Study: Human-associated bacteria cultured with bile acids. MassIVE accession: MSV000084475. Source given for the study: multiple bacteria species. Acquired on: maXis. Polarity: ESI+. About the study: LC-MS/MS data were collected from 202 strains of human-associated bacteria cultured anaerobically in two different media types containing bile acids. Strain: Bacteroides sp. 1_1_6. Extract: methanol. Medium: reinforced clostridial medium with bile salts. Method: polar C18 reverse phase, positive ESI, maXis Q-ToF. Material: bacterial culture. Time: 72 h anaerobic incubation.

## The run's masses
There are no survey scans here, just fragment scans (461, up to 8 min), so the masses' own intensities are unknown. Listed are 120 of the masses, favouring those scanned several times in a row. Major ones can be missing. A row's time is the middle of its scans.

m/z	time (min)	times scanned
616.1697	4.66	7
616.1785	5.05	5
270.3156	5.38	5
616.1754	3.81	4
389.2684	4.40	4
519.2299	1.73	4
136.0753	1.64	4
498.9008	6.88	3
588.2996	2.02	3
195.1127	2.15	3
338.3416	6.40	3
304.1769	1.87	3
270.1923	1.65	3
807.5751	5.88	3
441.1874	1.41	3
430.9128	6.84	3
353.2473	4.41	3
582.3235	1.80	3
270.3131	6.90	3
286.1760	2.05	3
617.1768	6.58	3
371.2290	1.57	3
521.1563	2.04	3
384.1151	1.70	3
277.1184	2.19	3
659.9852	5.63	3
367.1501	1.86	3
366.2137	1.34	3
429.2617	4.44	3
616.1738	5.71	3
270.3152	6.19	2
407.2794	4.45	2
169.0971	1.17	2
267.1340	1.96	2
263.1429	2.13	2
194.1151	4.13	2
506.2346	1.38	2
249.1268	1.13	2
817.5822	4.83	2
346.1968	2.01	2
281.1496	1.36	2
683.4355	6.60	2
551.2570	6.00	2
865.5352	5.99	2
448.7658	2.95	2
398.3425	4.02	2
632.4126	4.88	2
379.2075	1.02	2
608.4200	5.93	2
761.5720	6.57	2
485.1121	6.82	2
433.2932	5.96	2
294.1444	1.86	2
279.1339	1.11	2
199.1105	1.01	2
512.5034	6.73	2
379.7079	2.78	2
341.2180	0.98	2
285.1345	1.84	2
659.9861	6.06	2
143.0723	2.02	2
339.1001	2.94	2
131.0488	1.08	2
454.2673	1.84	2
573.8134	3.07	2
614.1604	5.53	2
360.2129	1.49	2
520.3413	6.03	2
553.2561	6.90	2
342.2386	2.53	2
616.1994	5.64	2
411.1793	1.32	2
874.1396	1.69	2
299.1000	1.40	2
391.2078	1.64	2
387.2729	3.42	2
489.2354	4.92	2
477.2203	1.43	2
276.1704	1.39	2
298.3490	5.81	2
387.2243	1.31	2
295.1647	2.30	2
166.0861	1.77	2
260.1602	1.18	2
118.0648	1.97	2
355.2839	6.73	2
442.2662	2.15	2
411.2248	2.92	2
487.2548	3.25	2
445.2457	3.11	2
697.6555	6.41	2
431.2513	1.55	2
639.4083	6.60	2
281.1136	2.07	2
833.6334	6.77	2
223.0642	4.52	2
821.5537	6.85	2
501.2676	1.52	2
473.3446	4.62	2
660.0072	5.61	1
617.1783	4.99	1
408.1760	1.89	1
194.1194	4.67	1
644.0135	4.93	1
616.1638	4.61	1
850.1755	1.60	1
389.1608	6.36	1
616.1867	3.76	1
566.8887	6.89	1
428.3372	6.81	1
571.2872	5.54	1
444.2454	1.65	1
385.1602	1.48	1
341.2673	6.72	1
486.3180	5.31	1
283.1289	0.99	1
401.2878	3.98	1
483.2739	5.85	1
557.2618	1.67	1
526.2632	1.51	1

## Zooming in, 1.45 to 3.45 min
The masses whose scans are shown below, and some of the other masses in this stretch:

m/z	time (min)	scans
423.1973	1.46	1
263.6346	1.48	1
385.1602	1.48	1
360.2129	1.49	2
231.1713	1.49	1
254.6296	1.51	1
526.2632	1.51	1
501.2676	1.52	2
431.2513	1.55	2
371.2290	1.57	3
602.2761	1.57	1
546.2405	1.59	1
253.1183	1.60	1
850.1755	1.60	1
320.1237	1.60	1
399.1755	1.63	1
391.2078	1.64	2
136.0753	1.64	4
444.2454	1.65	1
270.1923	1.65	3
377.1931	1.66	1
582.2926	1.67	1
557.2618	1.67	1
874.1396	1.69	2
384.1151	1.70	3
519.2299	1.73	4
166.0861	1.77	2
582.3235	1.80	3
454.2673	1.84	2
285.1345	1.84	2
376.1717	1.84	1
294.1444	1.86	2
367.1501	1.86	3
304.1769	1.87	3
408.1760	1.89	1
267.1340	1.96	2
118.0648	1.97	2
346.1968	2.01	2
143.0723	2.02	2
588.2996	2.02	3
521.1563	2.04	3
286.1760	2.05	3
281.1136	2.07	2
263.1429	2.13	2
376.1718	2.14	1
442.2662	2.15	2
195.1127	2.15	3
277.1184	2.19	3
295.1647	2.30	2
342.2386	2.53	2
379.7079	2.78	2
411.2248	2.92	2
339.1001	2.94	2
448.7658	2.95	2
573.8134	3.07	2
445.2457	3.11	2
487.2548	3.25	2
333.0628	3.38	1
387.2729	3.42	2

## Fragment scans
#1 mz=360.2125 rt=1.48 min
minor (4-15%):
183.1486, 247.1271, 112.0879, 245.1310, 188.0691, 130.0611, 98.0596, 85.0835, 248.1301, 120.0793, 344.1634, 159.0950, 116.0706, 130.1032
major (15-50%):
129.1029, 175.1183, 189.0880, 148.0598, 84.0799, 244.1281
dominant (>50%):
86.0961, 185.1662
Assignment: Best ion formula, uncertain: C16H30N3O6+.
Possible structures for C16H29N3O6 [M+H]+ (probability): Leu-Val-Glu, CC(C)CC(N)C(=O)NC(C(=O)NC(CCC(=O)O)C(=O)O)C(C)C: 14%; Ile-Val-Glu, CCC(C)C(N)C(=O)NC(C(=O)NC(CCC(=O)O)C(=O)O)C(C)C: 10%; Val-Ile-Glu, CCC(C)C(NC(=O)C(N)C(C)C)C(=O)NC(CCC(=O)O)C(=O)O: 4%; something else: 72%
Peak assignments: m/z 84.0799 C5H10N+; m/z 86.0961 C5H12N+; m/z 98.0596 C5H8NO+; m/z 116.0706 C5H10NO2+; m/z 129.1029 C6H13N2O+; m/z 130.0611 C4H8N3O2+; m/z 148.0598 C5H10NO4+; m/z 183.1486 C10H19N2O+ (loss of C6H11NO5); m/z 188.0691 C11H10NO2+; m/z 244.1281 C10H18N3O4+ (loss of C6H12O2); m/z 247.1271 C10H19N2O5+ (loss of C6H11NO)

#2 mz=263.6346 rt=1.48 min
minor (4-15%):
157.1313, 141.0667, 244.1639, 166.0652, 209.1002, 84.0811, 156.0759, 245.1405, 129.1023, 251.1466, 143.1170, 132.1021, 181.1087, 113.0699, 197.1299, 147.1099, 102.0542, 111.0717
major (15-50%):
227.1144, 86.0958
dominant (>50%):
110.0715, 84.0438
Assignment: Formula: undetermined. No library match.

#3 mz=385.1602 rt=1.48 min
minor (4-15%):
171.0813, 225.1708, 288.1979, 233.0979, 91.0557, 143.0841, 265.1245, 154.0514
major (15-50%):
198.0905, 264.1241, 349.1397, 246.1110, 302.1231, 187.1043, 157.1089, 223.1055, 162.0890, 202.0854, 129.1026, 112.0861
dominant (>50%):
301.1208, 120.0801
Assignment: Likely formula C17H24N2O8 ([M+H]+, ion C17H25N2O8+).
Possible structures for C17H24N2O8 [M+H]+ (probability): O=C(O)CNC(=O)C(Cc1ccccc1)NCC(=O)C(O)C(O)C(O)CO (in silico): 9%; O=C(O)CNC(=O)C(Cc1ccccc1)NCC1(O)OC(CO)C(O)C1O (in silico): 6%; something else: 85%
Peak assignments: m/z 120.0801 C8H10N+; m/z 129.1026 C6H13N2O+; m/z 154.0514 C10H6N2+•; m/z 198.0905 C13H12NO+; m/z 202.0854 C12H12NO2+ (loss of C5H13NO6); m/z 246.1110 C14H16NO3+ (loss of C3H9NO5); m/z 349.1397 C17H21N2O6+ (loss of 2 H2O)

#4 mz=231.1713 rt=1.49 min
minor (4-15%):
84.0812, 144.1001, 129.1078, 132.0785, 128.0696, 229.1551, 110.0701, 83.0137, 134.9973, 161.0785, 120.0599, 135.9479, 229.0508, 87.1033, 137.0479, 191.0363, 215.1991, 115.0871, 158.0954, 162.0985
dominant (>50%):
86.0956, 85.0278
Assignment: Best ion formula, uncertain: C11H23N2O3+.
Peak assignments: m/z 84.0812 C5H10N+ (loss of C6H13NO3); m/z 85.0278 C4H5O2+ (loss of C7H18N2O); m/z 86.0956 C5H12N+ (loss of C6H11NO3); m/z 115.0871 C5H11N2O+ (loss of C6H12O2); m/z 128.0696 C6H10NO2+ (loss of C5H13NO)

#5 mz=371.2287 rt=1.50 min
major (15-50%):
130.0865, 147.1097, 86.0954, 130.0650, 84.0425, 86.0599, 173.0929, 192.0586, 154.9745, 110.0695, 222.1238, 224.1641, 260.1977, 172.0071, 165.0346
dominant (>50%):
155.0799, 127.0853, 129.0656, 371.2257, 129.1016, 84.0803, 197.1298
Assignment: The ion is C17H31N4O5+. This scan alone may not settle the call.
Peak assignments: m/z 84.0803 C5H10N+; m/z 86.0599 C4H8NO+; m/z 86.0954 C5H12N+; m/z 129.0656 C5H9N2O2+; m/z 129.1016 C6H13N2O+; m/z 130.0650 C9H8N+; m/z 130.0865 C6H12NO2+; m/z 222.1238 C11H16N3O2+ (loss of C6H15NO3); m/z 224.1641 C13H22NO2+ (loss of C4H9N3O3); m/z 371.2257 C17H31N4O5+ precursor

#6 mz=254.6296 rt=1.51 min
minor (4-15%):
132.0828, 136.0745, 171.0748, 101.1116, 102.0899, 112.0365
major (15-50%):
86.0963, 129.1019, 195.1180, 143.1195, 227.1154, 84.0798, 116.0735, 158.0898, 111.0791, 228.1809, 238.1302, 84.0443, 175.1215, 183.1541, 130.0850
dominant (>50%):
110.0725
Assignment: Formula: undetermined. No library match.

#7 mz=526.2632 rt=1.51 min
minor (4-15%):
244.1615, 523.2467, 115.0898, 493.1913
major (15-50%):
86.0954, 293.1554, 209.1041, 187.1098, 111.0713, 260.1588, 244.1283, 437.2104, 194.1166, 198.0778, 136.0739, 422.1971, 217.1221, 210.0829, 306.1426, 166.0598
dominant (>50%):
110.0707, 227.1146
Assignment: Likely formula C22H35N7O8 ([M+H]+, ion C22H36N7O8+). Class: Polypeptides. This scan alone may not settle the call.
Possible structures for C22H35N7O8 [M+H]+ (probability): CCC(C)C(NC(=O)CNC(=O)C(N)CCC(=O)O)C(=O)NC(Cc1cnc[nH]1)C(=O)NC(C)C(=O)O (in silico): 11%; CC(C)CC(NC(=O)CNC(=O)C(N)CCC(=O)O)C(=O)NC(Cc1cnc[nH]1)C(=O)NC(C)C(=O)O: 6%; something else: 83%
Peak assignments: m/z 86.0954 C5H12N+; m/z 110.0707 C5H8N3+; m/z 136.0739 C6H8N4+•; m/z 166.0598 C7H8N3O2+; m/z 187.1098 C11H13N3+•; m/z 194.1166 C11H16NO2+; m/z 198.0778 C10H8N5+; m/z 217.1221 C14H17O2+; m/z 244.1283 C10H18N3O4+; m/z 293.1554 C9H21N6O5+; m/z 422.1971 C14H28N7O8+ (loss of C8H8)

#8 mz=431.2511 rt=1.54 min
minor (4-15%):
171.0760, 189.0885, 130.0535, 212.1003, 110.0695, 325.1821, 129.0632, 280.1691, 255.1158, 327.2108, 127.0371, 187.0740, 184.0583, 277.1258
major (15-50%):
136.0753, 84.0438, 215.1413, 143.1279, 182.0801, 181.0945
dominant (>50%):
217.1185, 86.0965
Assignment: Likely formula C19H34N4O7 ([M+H]+, ion C19H35N4O7+). Class: Polypeptides. This scan alone may not settle the call.
Possible structures for C19H34N4O7 [M+H]+ (probability): CC(C)CC(N)C(=O)NC(C(=O)N1CCCC1C(=O)NC(C(=O)O)C(C)O)C(C)O (in silico): 6%; CCC(C)C(N)C(=O)NC(C(=O)N1CCCC1C(=O)NC(C(=O)O)C(C)O)C(C)O (in silico): 5%; something else: 89%
Peak assignments: m/z 84.0438 C4H6NO+; m/z 86.0965 C5H12N+; m/z 136.0753 C8H10NO+; m/z 143.1279 C6H15N4+; m/z 171.0760 C7H11N2O3+; m/z 182.0801 C9H12NO3+; m/z 187.0740 C12H11O2+; m/z 189.0885 C10H11N3O+•; m/z 217.1185 C9H17N2O4+; m/z 327.2108 C13H31N2O7+ (loss of C6H4N2)

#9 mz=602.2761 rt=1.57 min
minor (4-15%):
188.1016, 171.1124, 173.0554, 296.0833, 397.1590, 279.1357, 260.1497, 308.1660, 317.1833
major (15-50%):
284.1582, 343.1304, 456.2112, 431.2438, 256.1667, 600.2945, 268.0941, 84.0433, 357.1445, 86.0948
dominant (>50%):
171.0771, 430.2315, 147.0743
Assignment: Likely formula C24H39N7O11 ([M+H]+, ion C24H40N7O11+). This scan alone may not settle the call.
Peak assignments: m/z 84.0433 C4H6NO+; m/z 171.1124 C8H15N2O2+; m/z 173.0554 C6H9N2O4+; m/z 268.0941 C12H10N7O+; m/z 296.0833 C7H14N5O8+; m/z 308.1660 C9H22N7O5+; m/z 397.1590 C18H25N2O8+; m/z 431.2438 C14H35N6O9+ (loss of C10H5NO2)

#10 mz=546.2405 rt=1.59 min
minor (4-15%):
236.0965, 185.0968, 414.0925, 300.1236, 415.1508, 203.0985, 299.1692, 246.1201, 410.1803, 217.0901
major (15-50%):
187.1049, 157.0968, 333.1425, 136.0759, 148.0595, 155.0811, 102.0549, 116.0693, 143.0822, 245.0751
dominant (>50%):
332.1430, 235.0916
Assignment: Best ion formula, uncertain: C22H36N5O11+.
Peak assignments: m/z 102.0549 C4H8NO2+; m/z 136.0759 C8H10NO+; m/z 143.0822 C6H11N2O2+; m/z 148.0595 C5H10NO4+; m/z 155.0811 C7H11N2O2+; m/z 157.0968 C7H13N2O2+; m/z 185.0968 C13H13O+; m/z 235.0916 C8H15N2O6+; m/z 246.1201 C8H16N5O4+; m/z 332.1430 C13H22N3O7+; m/z 415.1508 C21H23N2O7+

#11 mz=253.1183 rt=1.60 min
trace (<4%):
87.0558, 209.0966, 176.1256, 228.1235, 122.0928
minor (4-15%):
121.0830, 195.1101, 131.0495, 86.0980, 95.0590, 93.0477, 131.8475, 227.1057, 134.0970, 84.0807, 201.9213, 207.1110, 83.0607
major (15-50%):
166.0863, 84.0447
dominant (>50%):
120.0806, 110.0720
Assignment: [M+H]+ of C12H16N2O4; a weak lead is Ser-phe, NC(CO)C(=O)NC(Cc1ccccc1)C(=O)O or something close to it. Class: Carboxylic acids and derivatives.
Possible structures for C12H16N2O4 [M+H]+ (probability): Ser-phe, NC(CO)C(=O)NC(Cc1ccccc1)C(=O)O: 27%; H-Phe-Ser-OH, NC(Cc1ccccc1)C(=O)NC(CO)C(=O)O: 5%; something else: 68%
Peak assignments: m/z 83.0607 C4H7N2+ (loss of C8H10O4); m/z 84.0447 C4H6NO+ (loss of C8H11NO3); m/z 84.0807 C5H10N+ (loss of C7H7NO4); m/z 120.0806 C8H10N+ (loss of C4H7NO4); m/z 131.0495 C9H7O+ (loss of C3H10N2O3); m/z 134.0970 C9H12N+ (loss of C3H5NO4); m/z 166.0863 C9H12NO2+ (loss of C3H5NO2)

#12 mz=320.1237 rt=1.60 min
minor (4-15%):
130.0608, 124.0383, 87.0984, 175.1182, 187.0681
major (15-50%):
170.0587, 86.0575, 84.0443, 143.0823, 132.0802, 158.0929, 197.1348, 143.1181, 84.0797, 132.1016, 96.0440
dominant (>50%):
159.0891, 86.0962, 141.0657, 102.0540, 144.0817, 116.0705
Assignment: [M+H]+ of C15H17N3O5; a weak lead is Tryptophyl-Aspartate, NC(Cc1c[nH]c2ccccc12)C(=O)NC(CC(=O)O)C(=O)O or something close to it. Class: Carboxylic acids and derivatives.
Peak assignments: m/z 84.0443 C4H6NO+; m/z 84.0797 C5H10N+; m/z 86.0962 C5H12N+; m/z 96.0440 C5H6NO+; m/z 102.0540 C4H8NO2+; m/z 116.0705 C5H10NO2+; m/z 124.0383 C6H6NO2+ (loss of C9H12N2O3); m/z 130.0608 C4H8N3O2+ (loss of C11H10O3); m/z 132.0802 C9H10N+ (loss of C6H8N2O5); m/z 141.0657 C6H9N2O2+ (loss of C9H9NO3); m/z 158.0929 C6H12N3O2+ (loss of C9H6O3); m/z 170.0587 C11H8NO+ (loss of C4H10N2O4)

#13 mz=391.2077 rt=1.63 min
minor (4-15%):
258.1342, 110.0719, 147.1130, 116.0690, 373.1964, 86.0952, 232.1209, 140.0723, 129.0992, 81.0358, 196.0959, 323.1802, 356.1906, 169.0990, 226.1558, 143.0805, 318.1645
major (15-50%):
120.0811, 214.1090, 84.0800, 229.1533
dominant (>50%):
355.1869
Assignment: Likely formula C17H30N2O8 ([M+H]+, ion C17H31N2O8+). This scan alone may not settle the call.
Peak assignments: m/z 84.0800 C5H10N+; m/z 120.0811 C8H10N+; m/z 143.0805 C6H11N2O2+; m/z 147.1130 C6H15N2O2+; m/z 196.0959 C10H14NO3+ (loss of C7H17NO5); m/z 214.1090 C13H14N2O+•; m/z 229.1533 C11H21N2O3+ (loss of C6H10O5); m/z 258.1342 C12H20NO5+ (loss of C5H11NO3); m/z 323.1802 C13H27N2O7+ (loss of C4H4O); m/z 355.1869 C17H27N2O6+ (loss of 2 H2O); m/z 373.1964 C17H29N2O7+ (loss of H2O)

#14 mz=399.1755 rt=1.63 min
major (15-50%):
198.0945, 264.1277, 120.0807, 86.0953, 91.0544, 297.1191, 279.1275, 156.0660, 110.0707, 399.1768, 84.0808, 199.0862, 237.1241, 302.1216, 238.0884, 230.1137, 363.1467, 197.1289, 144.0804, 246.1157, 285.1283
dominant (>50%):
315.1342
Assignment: Best ion formula, uncertain: C16H28N2NaO8+. Another ion of the same compound would help confirm this.
Peak assignments: m/z 84.0808 C5H10N+; m/z 86.0953 C5H12N+; m/z 91.0544 C7H7+; m/z 120.0807 C8H10N+; m/z 144.0804 C10H10N+; m/z 156.0660 C7H10NO3+; m/z 199.0862 C12H11N2O+; m/z 230.1137 C12H17NNaO2+ (loss of C4H11NO6); m/z 285.1283 C9H21N2O8+ (loss of C7H7Na); m/z 399.1768 C16H28N2NaO8+ precursor

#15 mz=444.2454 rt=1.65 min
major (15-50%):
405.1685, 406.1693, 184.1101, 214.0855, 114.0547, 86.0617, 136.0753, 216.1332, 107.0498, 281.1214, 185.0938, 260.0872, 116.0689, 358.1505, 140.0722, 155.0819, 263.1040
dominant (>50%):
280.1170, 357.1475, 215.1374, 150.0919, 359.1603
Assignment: Likely formula C19H33N5O7 ([M+H]+, ion C19H34N5O7+). This scan alone may not settle the call.
Possible structures for C19H33N5O7 [M+H]+ (probability): CC(C)C(NC(=O)C1CCCN1C(=O)C(NC(=O)C(N)CCC(N)=O)C(C)O)C(=O)O (in silico): 12%; something else: 88%
Peak assignments: m/z 107.0498 C7H7O+; m/z 114.0547 C5H8NO2+; m/z 136.0753 C8H10NO+; m/z 150.0919 C9H12NO+; m/z 155.0819 C7H11N2O2+; m/z 185.0938 C11H11N3+•; m/z 214.0855 C13H12NO2+; m/z 216.1332 C9H18N3O3+; m/z 260.0872 C9H14N3O6+ (loss of C10H20N2O); m/z 280.1170 C14H18NO5+ (loss of C5H16N4O2)

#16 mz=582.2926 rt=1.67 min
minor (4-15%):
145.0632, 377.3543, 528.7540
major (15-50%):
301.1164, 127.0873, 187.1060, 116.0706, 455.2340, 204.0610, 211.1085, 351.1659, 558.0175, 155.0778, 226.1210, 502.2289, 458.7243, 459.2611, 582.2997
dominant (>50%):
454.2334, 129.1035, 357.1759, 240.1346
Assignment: Small ions: 116.0706 C5H10NO2+. Formula: undetermined. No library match.

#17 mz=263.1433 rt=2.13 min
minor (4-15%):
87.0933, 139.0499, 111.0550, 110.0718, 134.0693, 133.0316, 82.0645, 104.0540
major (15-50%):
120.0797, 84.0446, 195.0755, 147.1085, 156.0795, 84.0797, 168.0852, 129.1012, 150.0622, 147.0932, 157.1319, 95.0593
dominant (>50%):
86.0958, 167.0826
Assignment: Likely formula C11H22N2O3S ([M+H]+, ion C11H23N2O3S+). This scan alone may not settle the call.
Peak assignments: m/z 82.0645 C5H8N+ (loss of C6H15NO3S); m/z 84.0446 C4H6NO+ (loss of C7H17NO2S); m/z 84.0797 C5H10N+ (loss of C6H13NO3S); m/z 86.0958 C5H12N+ (loss of C6H11NO3S); m/z 95.0593 C5H7N2+; m/z 111.0550 C5H7N2O+; m/z 120.0797 C8H10N+; m/z 129.1012 C6H13N2O+ (loss of C5H10O2S); m/z 133.0316 C5H9O2S+ (loss of C6H14N2O); m/z 139.0499 C6H7N2O2+

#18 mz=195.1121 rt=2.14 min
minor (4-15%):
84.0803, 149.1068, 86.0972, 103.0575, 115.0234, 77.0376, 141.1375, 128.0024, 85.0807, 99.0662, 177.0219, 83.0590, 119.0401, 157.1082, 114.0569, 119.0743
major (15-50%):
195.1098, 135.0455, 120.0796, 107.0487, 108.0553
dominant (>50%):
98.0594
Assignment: Best ion formula, uncertain: C10H15N2O2+.
Peak assignments: m/z 77.0376 C6H5+ (loss of C4H10N2O2); m/z 84.0803 C5H10N+ (loss of C5H5NO2); m/z 86.0972 C5H12N+ (loss of C5H3NO2); m/z 98.0594 C5H8NO+ (loss of C5H7NO); m/z 107.0487 C7H7O+ (loss of C3H8N2O); m/z 120.0796 C8H10N+ (loss of C2H5NO2); m/z 149.1068 C9H13N2+ (loss of CH2O2)

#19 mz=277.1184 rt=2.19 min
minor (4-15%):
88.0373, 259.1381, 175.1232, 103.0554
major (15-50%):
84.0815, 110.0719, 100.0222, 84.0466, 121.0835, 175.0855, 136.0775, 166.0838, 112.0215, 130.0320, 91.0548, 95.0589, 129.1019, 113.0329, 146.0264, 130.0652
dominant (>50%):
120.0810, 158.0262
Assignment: Likely formula C14H16N2O4 ([M+H]+, ion C14H17N2O4+).

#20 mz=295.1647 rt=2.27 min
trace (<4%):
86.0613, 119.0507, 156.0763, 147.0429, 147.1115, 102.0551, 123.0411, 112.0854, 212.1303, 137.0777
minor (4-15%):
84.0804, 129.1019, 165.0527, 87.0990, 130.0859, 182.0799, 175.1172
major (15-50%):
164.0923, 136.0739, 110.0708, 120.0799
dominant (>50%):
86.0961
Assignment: [M+H]+ of C15H22N2O4; a weak lead is H-Leu-Tyr-OH, CC(C)CC(N)C(=O)NC(Cc1ccc(O)cc1)C(=O)O or something close to it.
Peak assignments: m/z 84.0804 C5H10N+; m/z 86.0961 C5H12N+; m/z 120.0799 C8H10N+ (loss of C7H13NO4); m/z 129.1019 C6H13N2O+ (loss of C9H10O3); m/z 130.0859 C6H12NO2+ (loss of C9H11NO2); m/z 164.0923 C6H14NO4+ (loss of C9H9N); m/z 182.0799 C9H12NO3+ (loss of C6H11NO)

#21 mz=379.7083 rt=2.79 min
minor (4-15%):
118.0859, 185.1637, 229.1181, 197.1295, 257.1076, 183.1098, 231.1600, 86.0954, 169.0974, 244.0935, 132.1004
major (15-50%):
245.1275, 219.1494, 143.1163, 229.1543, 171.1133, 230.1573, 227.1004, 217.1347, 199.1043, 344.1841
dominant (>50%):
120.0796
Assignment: Small ions: 120.0796 C8H10N+, 118.0859 C5H12NO2+, 86.0954 C5H12N+. Possible markers: 120.0796 (phenylalanine immonium). Formula: undetermined. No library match.

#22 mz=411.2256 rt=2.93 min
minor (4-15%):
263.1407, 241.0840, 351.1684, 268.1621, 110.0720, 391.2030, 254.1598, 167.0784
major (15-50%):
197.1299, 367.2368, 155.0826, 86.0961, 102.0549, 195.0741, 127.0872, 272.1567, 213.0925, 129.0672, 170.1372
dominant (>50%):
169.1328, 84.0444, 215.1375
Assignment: Best ion formula, uncertain: C19H31N4O6+. This scan alone may not settle the call.
Peak assignments: m/z 84.0444 C4H6NO+; m/z 86.0961 C5H12N+; m/z 102.0549 C4H8NO2+; m/z 127.0872 C6H11N2O+; m/z 169.1328 C9H17N2O+; m/z 215.1375 C10H19N2O3+ (loss of C9H12N2O3); m/z 254.1598 C10H24NO6+ (loss of C9H7N3); m/z 263.1407 C17H17N3+•; m/z 351.1684 C18H25NO6+•

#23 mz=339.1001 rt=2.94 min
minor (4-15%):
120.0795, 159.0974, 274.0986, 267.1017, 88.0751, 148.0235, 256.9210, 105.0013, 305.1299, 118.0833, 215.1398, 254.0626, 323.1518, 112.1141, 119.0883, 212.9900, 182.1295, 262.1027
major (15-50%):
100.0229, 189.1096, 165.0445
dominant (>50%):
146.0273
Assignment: Likely formula C15H18N2O5S ([M+H]+, ion C15H19N2O5S+). This scan alone may not settle the call.
Peak assignments: m/z 88.0751 C4H10NO+; m/z 146.0273 C5H8NO2S+ (loss of C10H11NO3); m/z 148.0235 C4H6NO5+ (loss of C11H13NS)

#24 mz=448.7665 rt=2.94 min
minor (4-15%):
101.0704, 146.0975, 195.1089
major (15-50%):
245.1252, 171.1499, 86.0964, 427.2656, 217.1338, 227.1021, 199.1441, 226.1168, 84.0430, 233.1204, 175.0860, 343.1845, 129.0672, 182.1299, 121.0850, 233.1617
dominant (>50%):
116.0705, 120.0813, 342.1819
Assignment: Small ions: 120.0813 C8H10N+, 116.0705 C5H10NO2+, 101.0704 C4H9N2O+, 86.0964 C5H12N+. Possible markers: 120.0813 (phenylalanine immonium), 86.0964 (leucine or isoleucine immonium). Formula: undetermined. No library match.

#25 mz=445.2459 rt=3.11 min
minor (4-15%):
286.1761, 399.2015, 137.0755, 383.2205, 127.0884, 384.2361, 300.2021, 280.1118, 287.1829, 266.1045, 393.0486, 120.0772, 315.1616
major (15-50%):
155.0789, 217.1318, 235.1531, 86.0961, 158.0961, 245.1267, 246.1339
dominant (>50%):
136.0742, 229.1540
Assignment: Losses from the precursor: C2H6O to 399.2015. Small ions: 158.0961 C11H12N+, 86.0961 C5H12N+. Possible markers: 86.0961 (leucine or isoleucine immonium). Formula: undetermined. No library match.

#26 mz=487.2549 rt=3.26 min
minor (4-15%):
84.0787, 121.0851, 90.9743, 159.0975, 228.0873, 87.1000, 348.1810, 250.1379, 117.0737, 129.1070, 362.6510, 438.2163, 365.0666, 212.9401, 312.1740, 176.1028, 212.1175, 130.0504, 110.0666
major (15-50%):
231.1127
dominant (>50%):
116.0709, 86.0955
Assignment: Best ion formula, uncertain: C25H35N4O6+.
Peak assignments: m/z 86.0955 C5H12N+; m/z 116.0709 C5H10NO2+; m/z 121.0851 C5H13O3+; m/z 130.0504 C5H8NO3+; m/z 176.1028 C6H14N3O3+; m/z 212.1175 C13H14N3+; m/z 228.0873 C10H14NO5+; m/z 231.1127 C13H15N2O2+; m/z 250.1379 C9H20N3O5+; m/z 312.1740 C23H22N+; m/z 348.1810 C19H26NO5+ (loss of C6H9N3O)

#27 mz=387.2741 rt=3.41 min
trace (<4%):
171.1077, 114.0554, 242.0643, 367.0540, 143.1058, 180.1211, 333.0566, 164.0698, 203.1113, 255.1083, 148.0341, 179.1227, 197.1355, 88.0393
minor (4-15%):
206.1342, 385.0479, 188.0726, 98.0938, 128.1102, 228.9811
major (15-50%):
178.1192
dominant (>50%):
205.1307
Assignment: Best ion formula, uncertain: C20H36N4NaO2+. This scan alone may not settle the call.
Peak assignments: m/z 178.1192 C9H17NNaO+; m/z 205.1307 C10H18N2NaO+ (loss of C10H18N2O)

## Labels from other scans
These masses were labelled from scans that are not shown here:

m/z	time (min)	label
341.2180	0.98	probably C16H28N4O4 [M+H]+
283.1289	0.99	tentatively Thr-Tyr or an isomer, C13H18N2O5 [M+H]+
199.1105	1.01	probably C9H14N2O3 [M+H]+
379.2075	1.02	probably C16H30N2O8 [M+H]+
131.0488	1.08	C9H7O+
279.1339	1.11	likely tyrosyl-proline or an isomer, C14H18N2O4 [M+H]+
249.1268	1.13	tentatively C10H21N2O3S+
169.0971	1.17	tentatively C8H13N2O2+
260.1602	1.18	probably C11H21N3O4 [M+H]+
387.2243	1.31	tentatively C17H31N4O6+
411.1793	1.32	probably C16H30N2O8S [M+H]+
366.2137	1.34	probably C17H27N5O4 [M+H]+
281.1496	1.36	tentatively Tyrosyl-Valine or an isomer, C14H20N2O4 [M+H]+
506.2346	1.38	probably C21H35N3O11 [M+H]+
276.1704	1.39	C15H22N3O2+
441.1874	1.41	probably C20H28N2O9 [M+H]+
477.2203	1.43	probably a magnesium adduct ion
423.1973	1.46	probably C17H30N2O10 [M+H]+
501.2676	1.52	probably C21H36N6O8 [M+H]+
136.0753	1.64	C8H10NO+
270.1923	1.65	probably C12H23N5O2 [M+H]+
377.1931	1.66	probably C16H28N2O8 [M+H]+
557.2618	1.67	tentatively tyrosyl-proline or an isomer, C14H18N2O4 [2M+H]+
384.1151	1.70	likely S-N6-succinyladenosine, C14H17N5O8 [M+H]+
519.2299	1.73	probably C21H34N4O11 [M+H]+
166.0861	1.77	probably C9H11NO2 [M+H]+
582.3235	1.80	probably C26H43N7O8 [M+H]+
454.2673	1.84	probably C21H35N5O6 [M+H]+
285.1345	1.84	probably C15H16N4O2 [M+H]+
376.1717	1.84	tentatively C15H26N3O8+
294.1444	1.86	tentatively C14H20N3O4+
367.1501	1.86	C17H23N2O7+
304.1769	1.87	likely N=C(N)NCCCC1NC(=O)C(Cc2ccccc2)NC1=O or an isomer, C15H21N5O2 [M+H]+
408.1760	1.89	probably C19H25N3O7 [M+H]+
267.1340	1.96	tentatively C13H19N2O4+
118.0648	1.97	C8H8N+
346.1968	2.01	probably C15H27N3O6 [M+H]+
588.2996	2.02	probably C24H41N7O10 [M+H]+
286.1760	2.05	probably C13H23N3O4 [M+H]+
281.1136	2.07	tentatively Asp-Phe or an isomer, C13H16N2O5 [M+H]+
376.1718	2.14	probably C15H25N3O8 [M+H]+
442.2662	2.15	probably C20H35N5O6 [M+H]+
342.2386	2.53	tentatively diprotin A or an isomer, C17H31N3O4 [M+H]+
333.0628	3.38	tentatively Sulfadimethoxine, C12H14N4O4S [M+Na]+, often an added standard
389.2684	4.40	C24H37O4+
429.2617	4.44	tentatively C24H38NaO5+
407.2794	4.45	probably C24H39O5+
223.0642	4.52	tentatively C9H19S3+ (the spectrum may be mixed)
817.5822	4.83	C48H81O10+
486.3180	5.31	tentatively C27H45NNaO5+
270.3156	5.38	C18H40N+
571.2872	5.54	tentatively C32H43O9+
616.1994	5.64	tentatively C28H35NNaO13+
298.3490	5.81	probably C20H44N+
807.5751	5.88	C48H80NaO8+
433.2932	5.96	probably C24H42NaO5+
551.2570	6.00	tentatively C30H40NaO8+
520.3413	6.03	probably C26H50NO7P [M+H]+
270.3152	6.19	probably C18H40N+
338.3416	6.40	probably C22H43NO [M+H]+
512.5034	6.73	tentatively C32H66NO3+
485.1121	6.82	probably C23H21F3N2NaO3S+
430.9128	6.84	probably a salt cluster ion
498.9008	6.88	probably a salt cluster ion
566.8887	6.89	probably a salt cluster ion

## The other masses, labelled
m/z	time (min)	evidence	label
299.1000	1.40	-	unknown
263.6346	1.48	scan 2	unknown
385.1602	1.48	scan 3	probably C17H24N2O8 [M+H]+
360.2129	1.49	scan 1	tentatively C16H30N3O6+
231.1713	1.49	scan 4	tentatively C11H23N2O3+
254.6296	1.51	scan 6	unknown
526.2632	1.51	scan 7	probably C22H35N7O8 [M+H]+
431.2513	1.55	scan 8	probably C19H34N4O7 [M+H]+
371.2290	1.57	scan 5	probably C17H31N4O5+
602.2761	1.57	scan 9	probably C24H39N7O11 [M+H]+
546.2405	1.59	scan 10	tentatively C22H36N5O11+
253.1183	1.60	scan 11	tentatively Ser-phe or an isomer, C12H16N2O4 [M+H]+
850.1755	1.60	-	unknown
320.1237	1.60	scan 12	tentatively Tryptophyl-Aspartate or an isomer, C15H17N3O5 [M+H]+
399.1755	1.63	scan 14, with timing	probably [M+Na]+ of the molecule that gives 377.1931 (C16H28N2O8)
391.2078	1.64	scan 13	probably C17H30N2O8 [M+H]+
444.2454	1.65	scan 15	probably C19H33N5O7 [M+H]+
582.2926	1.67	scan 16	unknown
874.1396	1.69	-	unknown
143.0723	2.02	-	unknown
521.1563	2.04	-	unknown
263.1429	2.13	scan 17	probably C11H22N2O3S [M+H]+
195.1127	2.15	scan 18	tentatively C10H15N2O2+
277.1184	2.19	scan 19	probably C14H16N2O4 [M+H]+
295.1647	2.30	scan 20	tentatively H-Leu-Tyr-OH or an isomer, C15H22N2O4 [M+H]+
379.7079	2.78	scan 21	unknown
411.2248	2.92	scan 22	tentatively C19H31N4O6+
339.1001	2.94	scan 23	probably C15H18N2O5S [M+H]+
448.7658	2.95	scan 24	unknown
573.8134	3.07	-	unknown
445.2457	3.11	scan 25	unknown
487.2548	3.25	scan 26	tentatively C25H35N4O6+
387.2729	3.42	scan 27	tentatively C20H36N4NaO2+
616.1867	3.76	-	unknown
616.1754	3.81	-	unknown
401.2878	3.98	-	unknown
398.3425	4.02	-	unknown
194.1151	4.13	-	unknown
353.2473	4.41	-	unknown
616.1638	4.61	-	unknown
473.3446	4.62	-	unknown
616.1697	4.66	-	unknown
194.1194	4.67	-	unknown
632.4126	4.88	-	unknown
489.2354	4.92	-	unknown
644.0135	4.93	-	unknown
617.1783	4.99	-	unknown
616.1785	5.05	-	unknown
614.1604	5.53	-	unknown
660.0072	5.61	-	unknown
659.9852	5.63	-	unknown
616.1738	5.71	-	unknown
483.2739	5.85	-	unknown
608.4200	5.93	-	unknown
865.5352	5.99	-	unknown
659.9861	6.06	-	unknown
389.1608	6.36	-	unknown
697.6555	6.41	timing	probably [2M+Na]+ of the molecule that gives 338.3416 (C22H43NO)
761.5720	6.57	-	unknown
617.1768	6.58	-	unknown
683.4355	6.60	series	likely an ethoxylated polymer, one of a series 44.026 Da apart in neutral mass
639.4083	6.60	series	likely an ethoxylated polymer, one of a series 44.026 Da apart in neutral mass
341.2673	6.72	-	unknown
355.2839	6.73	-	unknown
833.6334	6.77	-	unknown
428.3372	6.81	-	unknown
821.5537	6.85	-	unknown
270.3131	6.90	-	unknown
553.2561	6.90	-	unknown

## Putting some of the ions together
- At 1.66 min, 2 masses probably come from one molecule, C16H28N2O8: 377.1931 [M+H]+ and 399.1755 [M+Na]+.
- At 6.40 min, 2 masses probably come from one molecule, C22H43NO: 338.3416 [M+H]+ and 697.6555 [2M+Na]+.